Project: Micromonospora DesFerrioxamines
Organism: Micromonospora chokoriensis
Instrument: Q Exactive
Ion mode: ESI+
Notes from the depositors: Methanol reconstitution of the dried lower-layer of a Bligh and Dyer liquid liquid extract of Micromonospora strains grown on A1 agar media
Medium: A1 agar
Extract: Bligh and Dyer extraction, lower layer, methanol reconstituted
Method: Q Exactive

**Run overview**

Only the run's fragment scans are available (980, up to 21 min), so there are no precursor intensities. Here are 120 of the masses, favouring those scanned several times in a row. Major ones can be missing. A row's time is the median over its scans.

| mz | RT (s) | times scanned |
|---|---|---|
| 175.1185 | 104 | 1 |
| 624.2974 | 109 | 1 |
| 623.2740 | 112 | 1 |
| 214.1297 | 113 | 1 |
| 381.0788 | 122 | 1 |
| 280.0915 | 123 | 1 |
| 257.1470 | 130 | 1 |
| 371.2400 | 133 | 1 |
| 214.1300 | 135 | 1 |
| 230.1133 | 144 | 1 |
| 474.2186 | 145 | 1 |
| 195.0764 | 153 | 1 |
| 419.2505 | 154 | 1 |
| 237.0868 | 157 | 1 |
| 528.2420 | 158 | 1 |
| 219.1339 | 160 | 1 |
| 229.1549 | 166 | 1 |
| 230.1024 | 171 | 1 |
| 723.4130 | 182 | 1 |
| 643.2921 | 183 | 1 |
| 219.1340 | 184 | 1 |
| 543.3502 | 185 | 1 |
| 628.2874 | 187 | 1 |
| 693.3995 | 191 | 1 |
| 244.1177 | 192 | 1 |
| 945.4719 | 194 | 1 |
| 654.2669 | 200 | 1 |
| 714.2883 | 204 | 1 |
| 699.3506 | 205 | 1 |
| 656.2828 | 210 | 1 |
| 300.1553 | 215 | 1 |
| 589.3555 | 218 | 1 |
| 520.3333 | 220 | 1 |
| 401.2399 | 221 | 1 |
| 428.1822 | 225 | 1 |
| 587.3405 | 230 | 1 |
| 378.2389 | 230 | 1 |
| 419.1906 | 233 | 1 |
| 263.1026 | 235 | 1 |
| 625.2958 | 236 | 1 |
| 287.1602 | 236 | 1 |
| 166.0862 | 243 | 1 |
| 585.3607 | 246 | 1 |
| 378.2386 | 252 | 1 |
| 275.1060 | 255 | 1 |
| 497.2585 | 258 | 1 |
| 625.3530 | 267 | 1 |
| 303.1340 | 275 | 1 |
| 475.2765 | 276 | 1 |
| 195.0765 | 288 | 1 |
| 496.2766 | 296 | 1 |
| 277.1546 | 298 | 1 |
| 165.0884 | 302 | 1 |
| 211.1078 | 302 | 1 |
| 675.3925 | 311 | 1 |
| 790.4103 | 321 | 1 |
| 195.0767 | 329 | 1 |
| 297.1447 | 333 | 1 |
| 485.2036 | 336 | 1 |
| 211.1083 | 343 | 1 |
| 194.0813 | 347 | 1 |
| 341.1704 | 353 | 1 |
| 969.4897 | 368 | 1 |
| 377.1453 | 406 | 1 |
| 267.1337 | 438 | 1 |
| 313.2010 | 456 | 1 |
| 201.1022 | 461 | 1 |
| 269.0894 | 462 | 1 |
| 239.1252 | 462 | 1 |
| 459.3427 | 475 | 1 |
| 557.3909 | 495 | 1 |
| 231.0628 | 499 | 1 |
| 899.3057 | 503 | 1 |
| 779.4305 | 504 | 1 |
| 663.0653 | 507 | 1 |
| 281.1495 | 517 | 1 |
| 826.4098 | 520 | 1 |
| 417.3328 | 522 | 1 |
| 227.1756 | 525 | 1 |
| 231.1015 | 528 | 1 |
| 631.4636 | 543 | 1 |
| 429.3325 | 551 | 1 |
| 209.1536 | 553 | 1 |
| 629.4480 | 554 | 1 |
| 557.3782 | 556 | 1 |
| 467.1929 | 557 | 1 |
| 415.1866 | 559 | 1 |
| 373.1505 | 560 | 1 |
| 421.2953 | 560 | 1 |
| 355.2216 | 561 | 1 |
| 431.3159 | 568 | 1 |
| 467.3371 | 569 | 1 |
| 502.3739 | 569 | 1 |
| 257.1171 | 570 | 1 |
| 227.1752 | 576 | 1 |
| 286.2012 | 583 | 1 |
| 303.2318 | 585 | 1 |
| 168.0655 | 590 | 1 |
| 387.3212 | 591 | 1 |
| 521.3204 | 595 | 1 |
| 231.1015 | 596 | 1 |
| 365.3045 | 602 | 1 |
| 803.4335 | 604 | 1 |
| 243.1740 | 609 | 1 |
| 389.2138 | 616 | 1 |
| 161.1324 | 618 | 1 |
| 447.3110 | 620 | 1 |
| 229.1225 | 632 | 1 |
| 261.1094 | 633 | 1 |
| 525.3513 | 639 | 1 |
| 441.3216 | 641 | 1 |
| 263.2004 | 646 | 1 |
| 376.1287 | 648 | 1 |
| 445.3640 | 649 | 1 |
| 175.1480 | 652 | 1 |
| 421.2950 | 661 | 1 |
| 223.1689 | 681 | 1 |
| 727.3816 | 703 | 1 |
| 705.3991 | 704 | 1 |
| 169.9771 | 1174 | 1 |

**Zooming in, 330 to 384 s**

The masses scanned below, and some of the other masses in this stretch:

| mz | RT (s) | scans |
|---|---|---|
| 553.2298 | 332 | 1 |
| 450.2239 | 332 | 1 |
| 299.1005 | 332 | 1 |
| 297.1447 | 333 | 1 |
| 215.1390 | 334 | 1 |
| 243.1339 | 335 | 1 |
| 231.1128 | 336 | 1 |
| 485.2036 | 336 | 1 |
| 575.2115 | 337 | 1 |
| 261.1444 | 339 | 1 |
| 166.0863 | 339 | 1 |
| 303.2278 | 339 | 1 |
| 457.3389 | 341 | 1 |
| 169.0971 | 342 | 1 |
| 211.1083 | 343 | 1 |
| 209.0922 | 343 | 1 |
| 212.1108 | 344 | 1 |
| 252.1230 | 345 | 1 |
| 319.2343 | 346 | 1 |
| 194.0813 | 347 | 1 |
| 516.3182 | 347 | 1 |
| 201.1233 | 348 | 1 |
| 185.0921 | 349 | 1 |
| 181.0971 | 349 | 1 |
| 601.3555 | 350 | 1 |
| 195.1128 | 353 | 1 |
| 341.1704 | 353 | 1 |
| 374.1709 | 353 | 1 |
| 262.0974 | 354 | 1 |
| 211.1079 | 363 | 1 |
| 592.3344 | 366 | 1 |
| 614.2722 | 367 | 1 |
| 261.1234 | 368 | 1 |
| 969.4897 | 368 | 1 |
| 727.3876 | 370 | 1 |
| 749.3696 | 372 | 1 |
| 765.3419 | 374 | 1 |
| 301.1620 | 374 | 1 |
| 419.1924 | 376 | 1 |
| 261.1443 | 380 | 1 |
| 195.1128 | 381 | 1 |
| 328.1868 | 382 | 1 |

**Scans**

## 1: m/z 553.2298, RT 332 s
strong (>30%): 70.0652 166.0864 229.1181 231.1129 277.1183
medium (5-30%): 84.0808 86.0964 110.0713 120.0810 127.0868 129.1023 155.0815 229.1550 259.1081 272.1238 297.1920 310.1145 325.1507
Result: Best ion formula, uncertain: C28H33N4O8+.
Peaks:
  m/z 325.1507 C14H21N4O5+
  m/z 297.1920 C14H25N4O3+
  m/z 277.1183 C14H17N2O4+
  m/z 272.1238 C11H18N3O5+
  m/z 259.1081 C14H15N2O3+
  m/z 231.1129 C13H15N2O2+
  m/z 229.1550 C11H21N2O3+
  m/z 229.1181 C10H17N2O4+
  m/z 166.0864 C9H12NO2+
  m/z 155.0815 C7H11N2O2+
  m/z 129.1023 C6H13N2O+
  m/z 127.0868 C6H11N2O+
  m/z 120.0810 C8H10N+
  m/z 110.0713 C5H8N3+
  m/z 86.0964 C5H12N+
  m/z 84.0808 C5H10N+
  m/z 70.0652 C4H8N+

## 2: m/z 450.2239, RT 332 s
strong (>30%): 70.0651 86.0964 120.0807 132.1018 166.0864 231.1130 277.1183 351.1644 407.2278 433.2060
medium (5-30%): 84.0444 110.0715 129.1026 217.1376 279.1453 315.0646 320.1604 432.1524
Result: By mass alone: 166.0864 C9H12NO2+, 132.1018 C6H14NO2+, 129.1026 C6H13N2O+, 120.0807 C8H10N+, 110.0715 C5H8N3+, 86.0964 C5H12N+, 84.0444 C4H6NO+, 70.0651 C4H8N+.

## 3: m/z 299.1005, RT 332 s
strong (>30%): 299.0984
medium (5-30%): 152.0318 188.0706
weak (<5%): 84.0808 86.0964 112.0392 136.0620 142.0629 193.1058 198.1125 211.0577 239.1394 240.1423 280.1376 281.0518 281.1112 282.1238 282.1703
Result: Best ion formula, uncertain: C14H16N2NaO4+.
Peaks:
  m/z 299.0984 C14H16N2NaO4+ precursor
  m/z 188.0706 C11H10NO2+
  m/z 152.0318 C5H7NNaO3+
  m/z 142.0629 C8H9NNa+
  m/z 112.0392 C5H6NO2+
  m/z 86.0964 C5H12N+
  m/z 84.0808 C5H10N+

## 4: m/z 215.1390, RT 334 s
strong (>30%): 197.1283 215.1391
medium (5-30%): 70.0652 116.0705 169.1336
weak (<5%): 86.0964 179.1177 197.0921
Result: Likely formula C10H18N2O3 ([M+H]+, ion C10H19N2O3+).
Peaks:
  m/z 215.1391 C10H19N2O3+ precursor
  m/z 197.1283 C10H17N2O2+ loss of H2O
  m/z 179.1177 C10H15N2O+ loss of 2 H2O
  m/z 169.1336 C9H17N2O+ loss of CH2O2
  m/z 116.0705 C5H10NO2+ loss of C5H9NO
  m/z 86.0964 C5H12N+
  m/z 70.0652 C4H8N+

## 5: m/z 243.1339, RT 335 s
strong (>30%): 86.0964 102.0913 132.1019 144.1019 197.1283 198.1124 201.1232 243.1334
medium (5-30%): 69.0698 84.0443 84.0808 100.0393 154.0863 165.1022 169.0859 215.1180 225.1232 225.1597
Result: Ion formula C11H19N2O4+; adduct and structure open.
Peaks:
  m/z 243.1334 C11H19N2O4+ precursor
  m/z 225.1232 C11H17N2O3+ loss of H2O
  m/z 201.1232 C9H17N2O3+ loss of C2H2O
  m/z 198.1124 C10H16NO3+ loss of CH3NO
  m/z 197.1283 C10H17N2O2+ loss of CH2O2
  m/z 169.0859 C9H13O3+ loss of C2H6N2O
  m/z 165.1022 C9H13N2O+ loss of C2H6O3
  m/z 154.0863 C8H12NO2+ loss of C3H7NO2
  m/z 144.1019 C7H14NO2+ loss of C4H5NO2
  m/z 132.1019 C6H14NO2+
  m/z 102.0913 C5H12NO+
  m/z 100.0393 C4H6NO2+
  m/z 86.0964 C5H12N+
  m/z 84.0808 C5H10N+
  m/z 84.0443 C4H6NO+
  m/z 69.0698 C5H9+

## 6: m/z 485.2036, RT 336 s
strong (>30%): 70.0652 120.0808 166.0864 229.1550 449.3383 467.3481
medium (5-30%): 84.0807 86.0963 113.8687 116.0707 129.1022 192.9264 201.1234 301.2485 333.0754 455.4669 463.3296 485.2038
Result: By mass alone: 166.0864 C9H12NO2+, 129.1022 C6H13N2O+, 120.0808 C8H10N+, 116.0707 C5H10NO2+, 86.0963 C5H12N+, 84.0807 C5H10N+, 70.0652 C4H8N+.

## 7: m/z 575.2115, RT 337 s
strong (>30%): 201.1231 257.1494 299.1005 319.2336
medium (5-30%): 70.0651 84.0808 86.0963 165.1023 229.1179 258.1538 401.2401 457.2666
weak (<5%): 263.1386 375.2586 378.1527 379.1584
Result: Best ion formula, uncertain: C28H32N4NaO8+. Another ion of the same compound would help confirm this.
Peaks:
  m/z 379.1584 C15H24N4NaO6+
  m/z 378.1527 C17H25NNaO7+
  m/z 299.1005 C14H16N2NaO4+
  m/z 263.1386 C14H19N2O3+
  m/z 257.1494 C12H21N2O4+
  m/z 229.1179 C10H17N2O4+
  m/z 201.1231 C9H17N2O3+
  m/z 165.1023 C9H13N2O+
  m/z 86.0963 C5H12N+
  m/z 84.0808 C5H10N+
  m/z 70.0651 C4H8N+

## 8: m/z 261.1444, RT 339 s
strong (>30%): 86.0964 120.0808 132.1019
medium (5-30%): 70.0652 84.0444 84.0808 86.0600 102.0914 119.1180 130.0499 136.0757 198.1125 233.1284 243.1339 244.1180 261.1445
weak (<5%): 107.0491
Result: Tentatively gamma-Glutamylleucine, CC(C)CC(NC(=O)CCC(N)C(=O)O)C(=O)O or a related isomer (C11H20N2O5, [M+H]+).
Structure candidates for C11H20N2O5 [M+H]+, most likely first:
  gamma-Glutamylleucine, CC(C)CC(NC(=O)CCC(N)C(=O)O)C(=O)O 34%
  gamma-Glu-Ile, CCC(C)C(NC(=O)CCC(N)C(=O)O)C(=O)O 19%
  2-[[(4S)-4-amino-4-carboxybutanoyl]amino]hexanoic acid, CCCCC(NC(=O)CCC(N)C(=O)O)C(=O)O 6%
  none of these 41%
Peaks:
  m/z 261.1445 C11H21N2O5+ precursor
  m/z 244.1180 C11H18NO5+ loss of NH3
  m/z 243.1339 C11H19N2O4+ loss of H2O
  m/z 198.1125 C10H16NO3+ loss of CH5NO2
  m/z 136.0757 C8H10NO+
  m/z 132.1019 C6H14NO2+
  m/z 130.0499 C5H8NO3+
  m/z 120.0808 C8H10N+
  m/z 119.1180 C5H15N2O+
  m/z 107.0491 C7H7O+
  m/z 102.0914 C5H12NO+
  m/z 86.0964 C5H12N+
  m/z 86.0600 C4H8NO+
  m/z 84.0808 C5H10N+
  m/z 84.0444 C4H6NO+
  m/z 70.0652 C4H8N+

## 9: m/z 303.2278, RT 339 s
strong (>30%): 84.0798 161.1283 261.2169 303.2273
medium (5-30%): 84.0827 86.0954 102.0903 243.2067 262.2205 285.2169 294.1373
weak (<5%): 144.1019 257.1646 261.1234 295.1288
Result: Likely formula C15H30N2O4 ([M+H]+, ion C15H31N2O4+).
Peaks:
  m/z 303.2273 C15H31N2O4+ precursor
  m/z 285.2169 C15H29N2O3+ loss of H2O
  m/z 261.2169 C13H29N2O3+ loss of C2H2O
  m/z 243.2067 C13H27N2O2+ loss of C2H4O2
  m/z 161.1283 C7H17N2O2+
  m/z 144.1019 C7H14NO2+
  m/z 102.0903 C5H12NO+
  m/z 86.0954 C5H12N+
  m/z 84.0798 C5H10N+

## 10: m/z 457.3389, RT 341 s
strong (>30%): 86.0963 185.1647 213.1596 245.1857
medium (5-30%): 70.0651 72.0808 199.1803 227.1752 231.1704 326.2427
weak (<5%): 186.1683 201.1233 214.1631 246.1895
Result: Likely formula C23H44N4O5 ([M+H]+, ion C23H45N4O5+).
Peaks:
  m/z 326.2427 C17H32N3O3+
  m/z 245.1857 C12H25N2O3+
  m/z 231.1704 C11H23N2O3+
  m/z 227.1752 C12H23N2O2+
  m/z 213.1596 C11H21N2O2+
  m/z 201.1233 C9H17N2O3+
  m/z 199.1803 C11H23N2O+
  m/z 185.1647 C10H21N2O+
  m/z 86.0963 C5H12N+
  m/z 72.0808 C4H10N+
  m/z 70.0651 C4H8N+

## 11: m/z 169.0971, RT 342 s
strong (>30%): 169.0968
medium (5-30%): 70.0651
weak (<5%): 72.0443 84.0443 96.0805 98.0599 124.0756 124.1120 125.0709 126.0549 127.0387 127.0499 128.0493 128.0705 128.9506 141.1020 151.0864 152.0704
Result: Ion formula C8H13N2O2+; adduct and structure open.
Peaks:
  m/z 169.0968 C8H13N2O2+ precursor
  m/z 152.0704 C8H10NO2+ loss of NH3
  m/z 151.0864 C8H11N2O+ loss of H2O
  m/z 141.1020 C7H13N2O+ loss of CO
  m/z 128.0705 C6H10NO2+ loss of C2H3N
  m/z 127.0499 C5H7N2O2+ loss of C3H6
  m/z 126.0549 C6H8NO2+ loss of C2H5N
  m/z 125.0709 C6H9N2O+ loss of C2H4O
  m/z 124.0756 C7H10NO+ loss of CH3NO
  m/z 98.0599 C5H8NO+ loss of C3H5NO
  m/z 96.0805 C6H10N+ loss of C2H3NO2
  m/z 84.0443 C4H6NO+ loss of C4H7NO
  m/z 72.0443 C3H6NO+ loss of C5H7NO
  m/z 70.0651 C4H8N+ loss of C4H5NO2

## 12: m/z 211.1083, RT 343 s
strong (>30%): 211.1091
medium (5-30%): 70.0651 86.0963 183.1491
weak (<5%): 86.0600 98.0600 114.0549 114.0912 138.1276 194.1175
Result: Likely formula C10H14N2O3 ([M+H]+, ion C10H15N2O3+).
Structure candidates for C10H14N2O3 [M+H]+, most likely first:
  Cyclic-Pro-hyp, O=C1C2CC(O)CN2C(=O)C2CCCN12 35%
  none of these 65%
Peaks:
  m/z 211.1091 C10H15N2O3+ precursor
  m/z 114.0912 C6H12NO+ loss of C4H3NO2
  m/z 114.0549 C5H8NO2+ loss of C5H7NO
  m/z 98.0600 C5H8NO+
  m/z 86.0963 C5H12N+
  m/z 86.0600 C4H8NO+
  m/z 70.0651 C4H8N+

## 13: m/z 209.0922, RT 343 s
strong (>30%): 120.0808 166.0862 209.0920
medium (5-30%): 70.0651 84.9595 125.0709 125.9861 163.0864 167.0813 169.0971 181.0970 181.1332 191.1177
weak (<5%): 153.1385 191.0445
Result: Likely N-carbamoylphenylalanine, NC(=O)NC(Cc1ccccc1)C(=O)O (C10H12N2O3, [M+H]+).
Structure candidates for C10H12N2O3 [M+H]+, most likely first:
  N-carbamoylphenylalanine, NC(=O)NC(Cc1ccccc1)C(=O)O 71%
  none of these 29%
Peaks:
  m/z 209.0920 C10H13N2O3+ precursor
  m/z 181.0970 C9H13N2O2+ loss of CO
  m/z 167.0813 C8H11N2O2+ loss of C2H2O
  m/z 166.0862 C9H12NO2+ loss of HNCO
  m/z 163.0864 C9H11N2O+ loss of CH2O2
  m/z 125.0709 C6H9N2O+ loss of C4H4O2
  m/z 120.0808 C8H10N+ phenylalanine immonium
  m/z 70.0651 C4H8N+

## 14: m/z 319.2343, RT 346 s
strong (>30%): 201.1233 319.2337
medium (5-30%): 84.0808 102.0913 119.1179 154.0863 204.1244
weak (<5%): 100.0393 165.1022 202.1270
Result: Likely formula C14H30N4O4 ([M+H]+, ion C14H31N4O4+).
Structure candidates for C14H30N4O4 [M+H]+, most likely first:
  NCCCCCN(O)C(=O)CCC(=O)NCCCCCNO (in silico) 17%
  NCCCCCN(O)C(=O)CCC(=O)N(O)CCCCCN (in silico) 4%
  none of these 79%
Peaks:
  m/z 319.2337 C14H31N4O4+ precursor
  m/z 201.1233 C9H17N2O3+
  m/z 165.1022 C9H13N2O+
  m/z 154.0863 C8H12NO2+
  m/z 119.1179 C5H15N2O+
  m/z 102.0913 C5H12NO+
  m/z 100.0393 C4H6NO2+
  m/z 84.0808 C5H10N+

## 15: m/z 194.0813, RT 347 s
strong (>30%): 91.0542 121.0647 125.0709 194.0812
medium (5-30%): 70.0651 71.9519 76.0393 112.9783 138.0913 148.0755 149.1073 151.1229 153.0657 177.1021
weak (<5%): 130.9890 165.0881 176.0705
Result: Likely formula C10H11NO3 ([M+H]+, ion C10H12NO3+).
Peaks:
  m/z 194.0812 C10H12NO3+ precursor
  m/z 176.0705 C10H10NO2+ loss of H2O
  m/z 148.0755 C9H10NO+ loss of CH2O2
  m/z 138.0913 C8H12NO+ loss of C2O2
  m/z 121.0647 C8H9O+ loss of C2H3NO2
  m/z 91.0542 C7H7+
  m/z 76.0393 C2H6NO2+
  m/z 70.0651 C4H8N+

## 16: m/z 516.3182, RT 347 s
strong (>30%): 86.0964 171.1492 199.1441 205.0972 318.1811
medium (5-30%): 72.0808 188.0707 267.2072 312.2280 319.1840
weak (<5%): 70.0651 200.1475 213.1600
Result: Likely formula C27H41N5O5 ([M+H]+, ion C27H42N5O5+).
Structure candidates for C27H41N5O5 [M+H]+, most likely first:
  CCC(C)C(NC(=O)C(NC(=O)C(N)C(C)C)C(C)C)C(=O)NC(Cc1c[nH]c2ccccc12)C(=O)O (in silico) 8%
  CC(C)CC(NC(=O)C(NC(=O)C(N)C(C)C)C(C)C)C(=O)NC(Cc1c[nH]c2ccccc12)C(=O)O (in silico) 5%
  CCC(C)C(N)C(=O)NC(C(=O)NC(C(=O)NC(Cc1c[nH]c2ccccc12)C(=O)O)C(C)C)C(C)C (in silico) 3%
  none of these 84%
Peaks:
  m/z 318.1811 C17H24N3O3+
  m/z 312.2280 C16H30N3O3+
  m/z 267.2072 C15H27N2O2+
  m/z 213.1600 C11H21N2O2+
  m/z 205.0972 C11H13N2O2+
  m/z 199.1441 C10H19N2O2+
  m/z 188.0707 C11H10NO2+
  m/z 171.1492 C9H19N2O+
  m/z 86.0964 C5H12N+
  m/z 72.0808 C4H10N+
  m/z 70.0651 C4H8N+

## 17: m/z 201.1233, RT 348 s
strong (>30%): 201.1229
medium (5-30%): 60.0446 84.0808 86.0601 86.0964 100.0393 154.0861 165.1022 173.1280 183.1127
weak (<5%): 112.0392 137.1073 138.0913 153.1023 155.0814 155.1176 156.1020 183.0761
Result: Ion formula C9H17N2O3+; adduct and structure open.
Peaks:
  m/z 201.1229 C9H17N2O3+ precursor
  m/z 183.1127 C9H15N2O2+ loss of H2O
  m/z 173.1280 C8H17N2O2+ loss of CO
  m/z 165.1022 C9H13N2O+ loss of 2 H2O
  m/z 156.1020 C8H14NO2+ loss of CH3NO
  m/z 155.1176 C8H15N2O+ loss of CH2O2
  m/z 155.0814 C7H11N2O2+ loss of C2H6O
  m/z 154.0861 C8H12NO2+ loss of CH5NO
  m/z 153.1023 C8H13N2O+ loss of CH4O2
  m/z 138.0913 C8H12NO+ loss of CH5NO2
  m/z 137.1073 C8H13N2+ loss of CH2O2 + H2O
  m/z 112.0392 C5H6NO2+ loss of C4H11NO
  m/z 100.0393 C4H6NO2+
  m/z 86.0964 C5H12N+
  m/z 86.0601 C4H8NO+
  m/z 84.0808 C5H10N+
  m/z 60.0446 C2H6NO+

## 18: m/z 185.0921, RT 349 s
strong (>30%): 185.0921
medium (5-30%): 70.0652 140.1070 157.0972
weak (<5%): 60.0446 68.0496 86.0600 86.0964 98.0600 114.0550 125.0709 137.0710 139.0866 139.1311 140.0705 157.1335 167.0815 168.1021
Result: Ion formula C8H13N2O3+; adduct and structure open.
Peaks:
  m/z 185.0921 C8H13N2O3+ precursor
  m/z 167.0815 C8H11N2O2+ loss of H2O
  m/z 157.0972 C7H13N2O2+ loss of CO
  m/z 140.0705 C7H10NO2+ loss of CH3NO
  m/z 139.0866 C7H11N2O+ loss of CH2O2
  m/z 137.0710 C7H9N2O+ loss of CH4O2
  m/z 125.0709 C6H9N2O+ loss of C2H4O2
  m/z 114.0550 C5H8NO2+ loss of C3H5NO
  m/z 98.0600 C5H8NO+ loss of C3H5NO2
  m/z 86.0964 C5H12N+ loss of C3HNO3
  m/z 86.0600 C4H8NO+ loss of C4H5NO2
  m/z 70.0652 C4H8N+
  m/z 68.0496 C4H6N+
  m/z 60.0446 C2H6NO+

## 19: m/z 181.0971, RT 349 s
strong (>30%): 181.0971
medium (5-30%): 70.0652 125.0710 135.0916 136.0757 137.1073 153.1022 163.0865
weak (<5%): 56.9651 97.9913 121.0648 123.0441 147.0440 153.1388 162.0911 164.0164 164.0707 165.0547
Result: Ion formula C9H13N2O2+; adduct and structure open.
Peaks:
  m/z 181.0971 C9H13N2O2+ precursor
  m/z 164.0707 C9H10NO2+ loss of NH3
  m/z 163.0865 C9H11N2O+ loss of H2O
  m/z 153.1022 C8H13N2O+ loss of CO
  m/z 137.1073 C8H13N2+ loss of CO2
  m/z 136.0757 C8H10NO+ loss of CH3NO
  m/z 135.0916 C8H11N2+ loss of CH2O2
  m/z 125.0710 C6H9N2O+ loss of C3H4O
  m/z 123.0441 C7H7O2+ loss of C2H6N2
  m/z 121.0648 C8H9O+ loss of CH4N2O
  m/z 70.0652 C4H8N+

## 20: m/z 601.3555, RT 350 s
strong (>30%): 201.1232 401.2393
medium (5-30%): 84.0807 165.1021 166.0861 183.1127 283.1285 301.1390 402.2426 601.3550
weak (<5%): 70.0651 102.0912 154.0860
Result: Neutral formula C27H48N6O9 ([M+H]+); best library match deferrioxamine E, SMILES O=C1CCC(O)=NCCCCCN(O)C(=O)CCC(O)=NCCCCCN(O)C(=O)CCC(O)=NCCCCCN1O.
Peaks:
  m/z 601.3550 C27H49N6O9+ precursor
  m/z 401.2393 C18H33N4O6+
  m/z 301.1390 C13H21N2O6+
  m/z 283.1285 C13H19N2O5+
  m/z 201.1232 C9H17N2O3+
  m/z 183.1127 C9H15N2O2+
  m/z 166.0861 C9H12NO2+
  m/z 165.1021 C9H13N2O+
  m/z 154.0860 C8H12NO2+
  m/z 102.0912 C5H12NO+
  m/z 84.0807 C5H10N+

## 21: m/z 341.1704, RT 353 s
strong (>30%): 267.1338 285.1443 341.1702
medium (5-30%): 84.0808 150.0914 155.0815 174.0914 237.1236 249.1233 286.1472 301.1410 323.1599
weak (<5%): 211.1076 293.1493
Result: Likely formula C16H24N2O6 ([M+H]+, ion C16H25N2O6+).
Peaks:
  m/z 341.1702 C16H25N2O6+ precursor
  m/z 323.1599 C16H23N2O5+ loss of H2O
  m/z 293.1493 C15H21N2O4+ loss of CH4O2
  m/z 285.1443 C13H21N2O5+ loss of C3H4O
  m/z 267.1338 C13H19N2O4+ loss of C3H6O2
  m/z 249.1233 C13H17N2O3+ loss of C3H8O3
  m/z 237.1236 C12H17N2O3+
  m/z 211.1076 C10H15N2O3+
  m/z 174.0914 C11H12NO+
  m/z 155.0815 C7H11N2O2+
  m/z 150.0914 C9H12NO+
  m/z 84.0808 C5H10N+

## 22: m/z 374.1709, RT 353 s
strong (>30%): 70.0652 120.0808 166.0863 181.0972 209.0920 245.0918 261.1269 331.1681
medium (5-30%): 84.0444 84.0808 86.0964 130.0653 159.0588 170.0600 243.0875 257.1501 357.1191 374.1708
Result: Best ion formula, uncertain: C19H24N3O5+.
Structure candidates for C19H23N3O5 [M+H]+, most likely first:
  O=C1CCC(C(=O)N2CCCC2C(=O)NC(Cc2ccccc2)C(=O)O)N1 (in silico) 11%
  none of these 89%
Peaks:
  m/z 374.1708 C19H24N3O5+ precursor
  m/z 261.1269 C17H15N3+•
  m/z 245.0918 C13H13N2O3+
  m/z 209.0920 C10H13N2O3+
  m/z 181.0972 C9H13N2O2+
  m/z 170.0600 C11H8NO+
  m/z 166.0863 C9H12NO2+
  m/z 130.0653 C9H8N+
  m/z 120.0808 C8H10N+
  m/z 86.0964 C5H12N+
  m/z 84.0808 C5H10N+
  m/z 84.0444 C4H6NO+
  m/z 70.0652 C4H8N+

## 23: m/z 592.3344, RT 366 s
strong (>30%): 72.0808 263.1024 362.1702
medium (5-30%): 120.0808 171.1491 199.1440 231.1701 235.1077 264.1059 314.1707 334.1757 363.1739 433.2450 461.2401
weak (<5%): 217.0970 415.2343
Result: Likely formula C29H45N5O8 ([M+H]+, ion C29H46N5O8+).
Peaks:
  m/z 461.2401 C23H33N4O6+
  m/z 433.2450 C22H33N4O5+
  m/z 415.2343 C22H31N4O4+
  m/z 362.1702 C18H24N3O5+
  m/z 334.1757 C17H24N3O4+
  m/z 314.1707 C14H24N3O5+
  m/z 263.1024 C13H15N2O4+
  m/z 235.1077 C12H15N2O3+
  m/z 231.1701 C11H23N2O3+
  m/z 217.0970 C12H13N2O2+
  m/z 199.1440 C10H19N2O2+
  m/z 171.1491 C9H19N2O+
  m/z 120.0808 C8H10N+
  m/z 72.0808 C4H10N+

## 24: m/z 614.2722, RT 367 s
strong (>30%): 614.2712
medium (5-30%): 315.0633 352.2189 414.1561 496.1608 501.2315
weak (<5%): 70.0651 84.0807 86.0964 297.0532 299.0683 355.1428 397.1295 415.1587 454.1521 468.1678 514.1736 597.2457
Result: Precursor loses NH3 to 597.2457. By mass alone: 86.0964 C5H12N+, 84.0807 C5H10N+, 70.0651 C4H8N+.

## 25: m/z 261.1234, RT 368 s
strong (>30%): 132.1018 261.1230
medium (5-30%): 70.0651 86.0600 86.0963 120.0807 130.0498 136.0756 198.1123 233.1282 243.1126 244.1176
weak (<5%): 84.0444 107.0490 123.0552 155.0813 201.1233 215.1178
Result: Ion formula C14H17N2O3+; adduct and structure open. Class: Carboxylic acids and derivatives. Possibly formed in the source.
Peaks:
  m/z 261.1230 C14H17N2O3+ precursor
  m/z 243.1126 C14H15N2O2+ loss of H2O
  m/z 233.1282 C13H17N2O2+ loss of CO
  m/z 215.1178 C13H15N2O+ loss of CH2O2
  m/z 155.0813 C7H11N2O2+
  m/z 136.0756 C8H10NO+
  m/z 130.0498 C5H8NO3+
  m/z 123.0552 C6H7N2O+
  m/z 120.0807 C8H10N+
  m/z 107.0490 C7H7O+
  m/z 86.0963 C5H12N+
  m/z 86.0600 C4H8NO+
  m/z 84.0444 C4H6NO+
  m/z 70.0651 C4H8N+

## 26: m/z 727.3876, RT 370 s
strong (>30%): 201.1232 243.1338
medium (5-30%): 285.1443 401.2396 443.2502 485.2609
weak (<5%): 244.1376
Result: Best ion formula, uncertain: C33H55N6O12+.
Peaks:
  m/z 485.2609 C22H37N4O8+
  m/z 443.2502 C20H35N4O7+
  m/z 401.2396 C18H33N4O6+
  m/z 285.1443 C13H21N2O5+
  m/z 243.1338 C11H19N2O4+
  m/z 201.1232 C9H17N2O3+

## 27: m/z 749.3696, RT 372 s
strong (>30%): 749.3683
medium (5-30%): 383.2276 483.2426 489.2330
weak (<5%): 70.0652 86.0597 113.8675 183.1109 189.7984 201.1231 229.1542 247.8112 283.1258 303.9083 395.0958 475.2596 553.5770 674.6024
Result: By mass alone: 86.0597 C4H8NO+, 70.0652 C4H8N+.

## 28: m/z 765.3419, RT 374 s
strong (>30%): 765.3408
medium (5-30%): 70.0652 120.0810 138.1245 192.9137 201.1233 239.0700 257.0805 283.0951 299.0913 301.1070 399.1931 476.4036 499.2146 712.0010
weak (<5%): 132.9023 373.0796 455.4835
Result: By mass alone: 120.0810 C8H10N+, 70.0652 C4H8N+.

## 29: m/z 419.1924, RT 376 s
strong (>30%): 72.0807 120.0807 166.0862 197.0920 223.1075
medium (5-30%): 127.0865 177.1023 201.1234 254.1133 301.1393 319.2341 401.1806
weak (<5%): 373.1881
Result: Likely formula C20H26N4O6 ([M+H]+, ion C20H27N4O6+).
Peaks:
  m/z 401.1806 C20H25N4O5+ loss of H2O
  m/z 373.1881 C19H25N4O4+ loss of CH2O2
  m/z 301.1393 C13H21N2O6+
  m/z 254.1133 C11H16N3O4+
  m/z 223.1075 C11H15N2O3+
  m/z 201.1234 C9H17N2O3+
  m/z 197.0920 C9H13N2O3+
  m/z 177.1023 C10H13N2O+
  m/z 166.0862 C9H12NO2+
  m/z 127.0865 C6H11N2O+
  m/z 120.0807 C8H10N+
  m/z 72.0807 C4H10N+

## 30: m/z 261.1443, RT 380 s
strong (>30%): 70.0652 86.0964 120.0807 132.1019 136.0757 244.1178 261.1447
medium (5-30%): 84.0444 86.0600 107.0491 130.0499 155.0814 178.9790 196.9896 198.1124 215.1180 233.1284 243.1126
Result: Tentatively gamma-Glutamylleucine, CC(C)CC(NC(=O)CCC(N)C(=O)O)C(=O)O or a related isomer (C11H20N2O5, [M+H]+). Class: Carboxylic acids and derivatives.
Structure candidates for C11H20N2O5 [M+H]+, most likely first:
  gamma-Glutamylleucine, CC(C)CC(NC(=O)CCC(N)C(=O)O)C(=O)O 34%
  gamma-Glu-Ile, CCC(C)C(NC(=O)CCC(N)C(=O)O)C(=O)O 19%
  2-[[(4S)-4-amino-4-carboxybutanoyl]amino]hexanoic acid, CCCCC(NC(=O)CCC(N)C(=O)O)C(=O)O 6%
  none of these 41%
Peaks:
  m/z 261.1447 C11H21N2O5+ precursor
  m/z 244.1178 C11H18NO5+ loss of NH3
  m/z 198.1124 C10H16NO3+ loss of CH5NO2
  m/z 155.0814 C7H11N2O2+
  m/z 136.0757 C8H10NO+
  m/z 132.1019 C6H14NO2+
  m/z 130.0499 C5H8NO3+
  m/z 120.0807 C8H10N+
  m/z 107.0491 C7H7O+
  m/z 86.0964 C5H12N+
  m/z 86.0600 C4H8NO+
  m/z 84.0444 C4H6NO+
  m/z 70.0652 C4H8N+

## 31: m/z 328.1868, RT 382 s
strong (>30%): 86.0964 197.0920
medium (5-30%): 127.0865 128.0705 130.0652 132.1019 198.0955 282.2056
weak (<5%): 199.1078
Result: Likely formula C15H25N3O5 ([M+H]+, ion C15H26N3O5+). Class: Carboxylic acids and derivatives.
Structure candidates for C15H25N3O5 [M+H]+, most likely first:
  CC(C)CC(NC(=O)CC1N=C(O)C(C(C)C)N=C1O)C(=O)O (in silico) 13%
  none of these 87%
Peaks:
  m/z 199.1078 C9H15N2O3+
  m/z 197.0920 C9H13N2O3+
  m/z 132.1019 C6H14NO2+
  m/z 130.0652 C9H8N+
  m/z 128.0705 C6H10NO2+
  m/z 127.0865 C6H11N2O+
  m/z 86.0964 C5H12N+

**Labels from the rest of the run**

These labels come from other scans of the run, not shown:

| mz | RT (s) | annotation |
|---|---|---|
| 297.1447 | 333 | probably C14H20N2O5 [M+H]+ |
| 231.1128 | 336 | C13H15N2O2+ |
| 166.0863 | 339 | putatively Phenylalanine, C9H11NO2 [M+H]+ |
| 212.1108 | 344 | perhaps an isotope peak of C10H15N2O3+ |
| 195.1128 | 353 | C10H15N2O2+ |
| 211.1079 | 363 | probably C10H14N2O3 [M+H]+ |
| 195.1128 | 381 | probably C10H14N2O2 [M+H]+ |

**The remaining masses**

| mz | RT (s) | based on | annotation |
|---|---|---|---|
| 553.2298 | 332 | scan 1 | tentatively C28H33N4O8+ |
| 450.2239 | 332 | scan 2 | unlabelled |
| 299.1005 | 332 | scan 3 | tentatively C14H16N2NaO4+ |
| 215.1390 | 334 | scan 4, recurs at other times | probably C10H18N2O3 [M+H]+ (perhaps background, or a peak's tail) |
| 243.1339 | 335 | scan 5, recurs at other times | C11H19N2O4+ (perhaps background, or a peak's tail) |
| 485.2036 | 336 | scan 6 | unlabelled |
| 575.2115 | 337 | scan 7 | tentatively C28H32N4NaO8+ |
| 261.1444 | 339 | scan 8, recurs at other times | tentatively gamma-Glutamylleucine or an isomer, C11H20N2O5 [M+H]+ (perhaps background, or a peak's tail) |
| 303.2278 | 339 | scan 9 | probably C15H30N2O4 [M+H]+ |
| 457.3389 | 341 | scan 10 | probably C23H44N4O5 [M+H]+ |
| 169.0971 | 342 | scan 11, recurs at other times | C8H13N2O2+ (perhaps background, or a peak's tail) |
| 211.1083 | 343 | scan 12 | probably C10H14N2O3 [M+H]+ |
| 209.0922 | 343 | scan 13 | likely N-carbamoylphenylalanine, C10H12N2O3 [M+H]+ |
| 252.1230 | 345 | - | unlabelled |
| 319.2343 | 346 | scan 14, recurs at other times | probably C14H30N4O4 [M+H]+ (perhaps background, or a peak's tail) |
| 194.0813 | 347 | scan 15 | probably C10H11NO3 [M+H]+ |
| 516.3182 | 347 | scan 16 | probably C27H41N5O5 [M+H]+ |
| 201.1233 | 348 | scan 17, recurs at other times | C9H17N2O3+ (perhaps background, or a peak's tail) |
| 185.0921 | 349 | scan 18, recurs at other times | C8H13N2O3+ (perhaps background, or a peak's tail) |
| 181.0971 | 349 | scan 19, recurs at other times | C9H13N2O2+ (perhaps background, or a peak's tail) |
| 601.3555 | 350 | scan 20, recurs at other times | putatively deferrioxamine E, C27H48N6O9 [M+H]+ (perhaps background, or a peak's tail) |
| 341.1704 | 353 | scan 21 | probably C16H24N2O6 [M+H]+ |
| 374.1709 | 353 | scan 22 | tentatively C19H24N3O5+ |
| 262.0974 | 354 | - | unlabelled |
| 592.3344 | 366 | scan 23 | probably C29H45N5O8 [M+H]+ |
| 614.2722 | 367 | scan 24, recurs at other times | unlabelled (perhaps background, or a peak's tail) |
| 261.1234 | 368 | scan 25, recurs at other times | C14H17N2O3+ (perhaps background, or a peak's tail) |
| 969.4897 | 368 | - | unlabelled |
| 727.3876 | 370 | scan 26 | tentatively C33H55N6O12+ |
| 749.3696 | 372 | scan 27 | unlabelled |
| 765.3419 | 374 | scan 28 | unlabelled |
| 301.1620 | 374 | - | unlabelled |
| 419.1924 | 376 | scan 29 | probably C20H26N4O6 [M+H]+ |
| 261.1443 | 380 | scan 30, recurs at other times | tentatively gamma-Glutamylleucine or an isomer, C11H20N2O5 [M+H]+ (perhaps background, or a peak's tail) |
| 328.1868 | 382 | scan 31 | probably C15H25N3O5 [M+H]+ |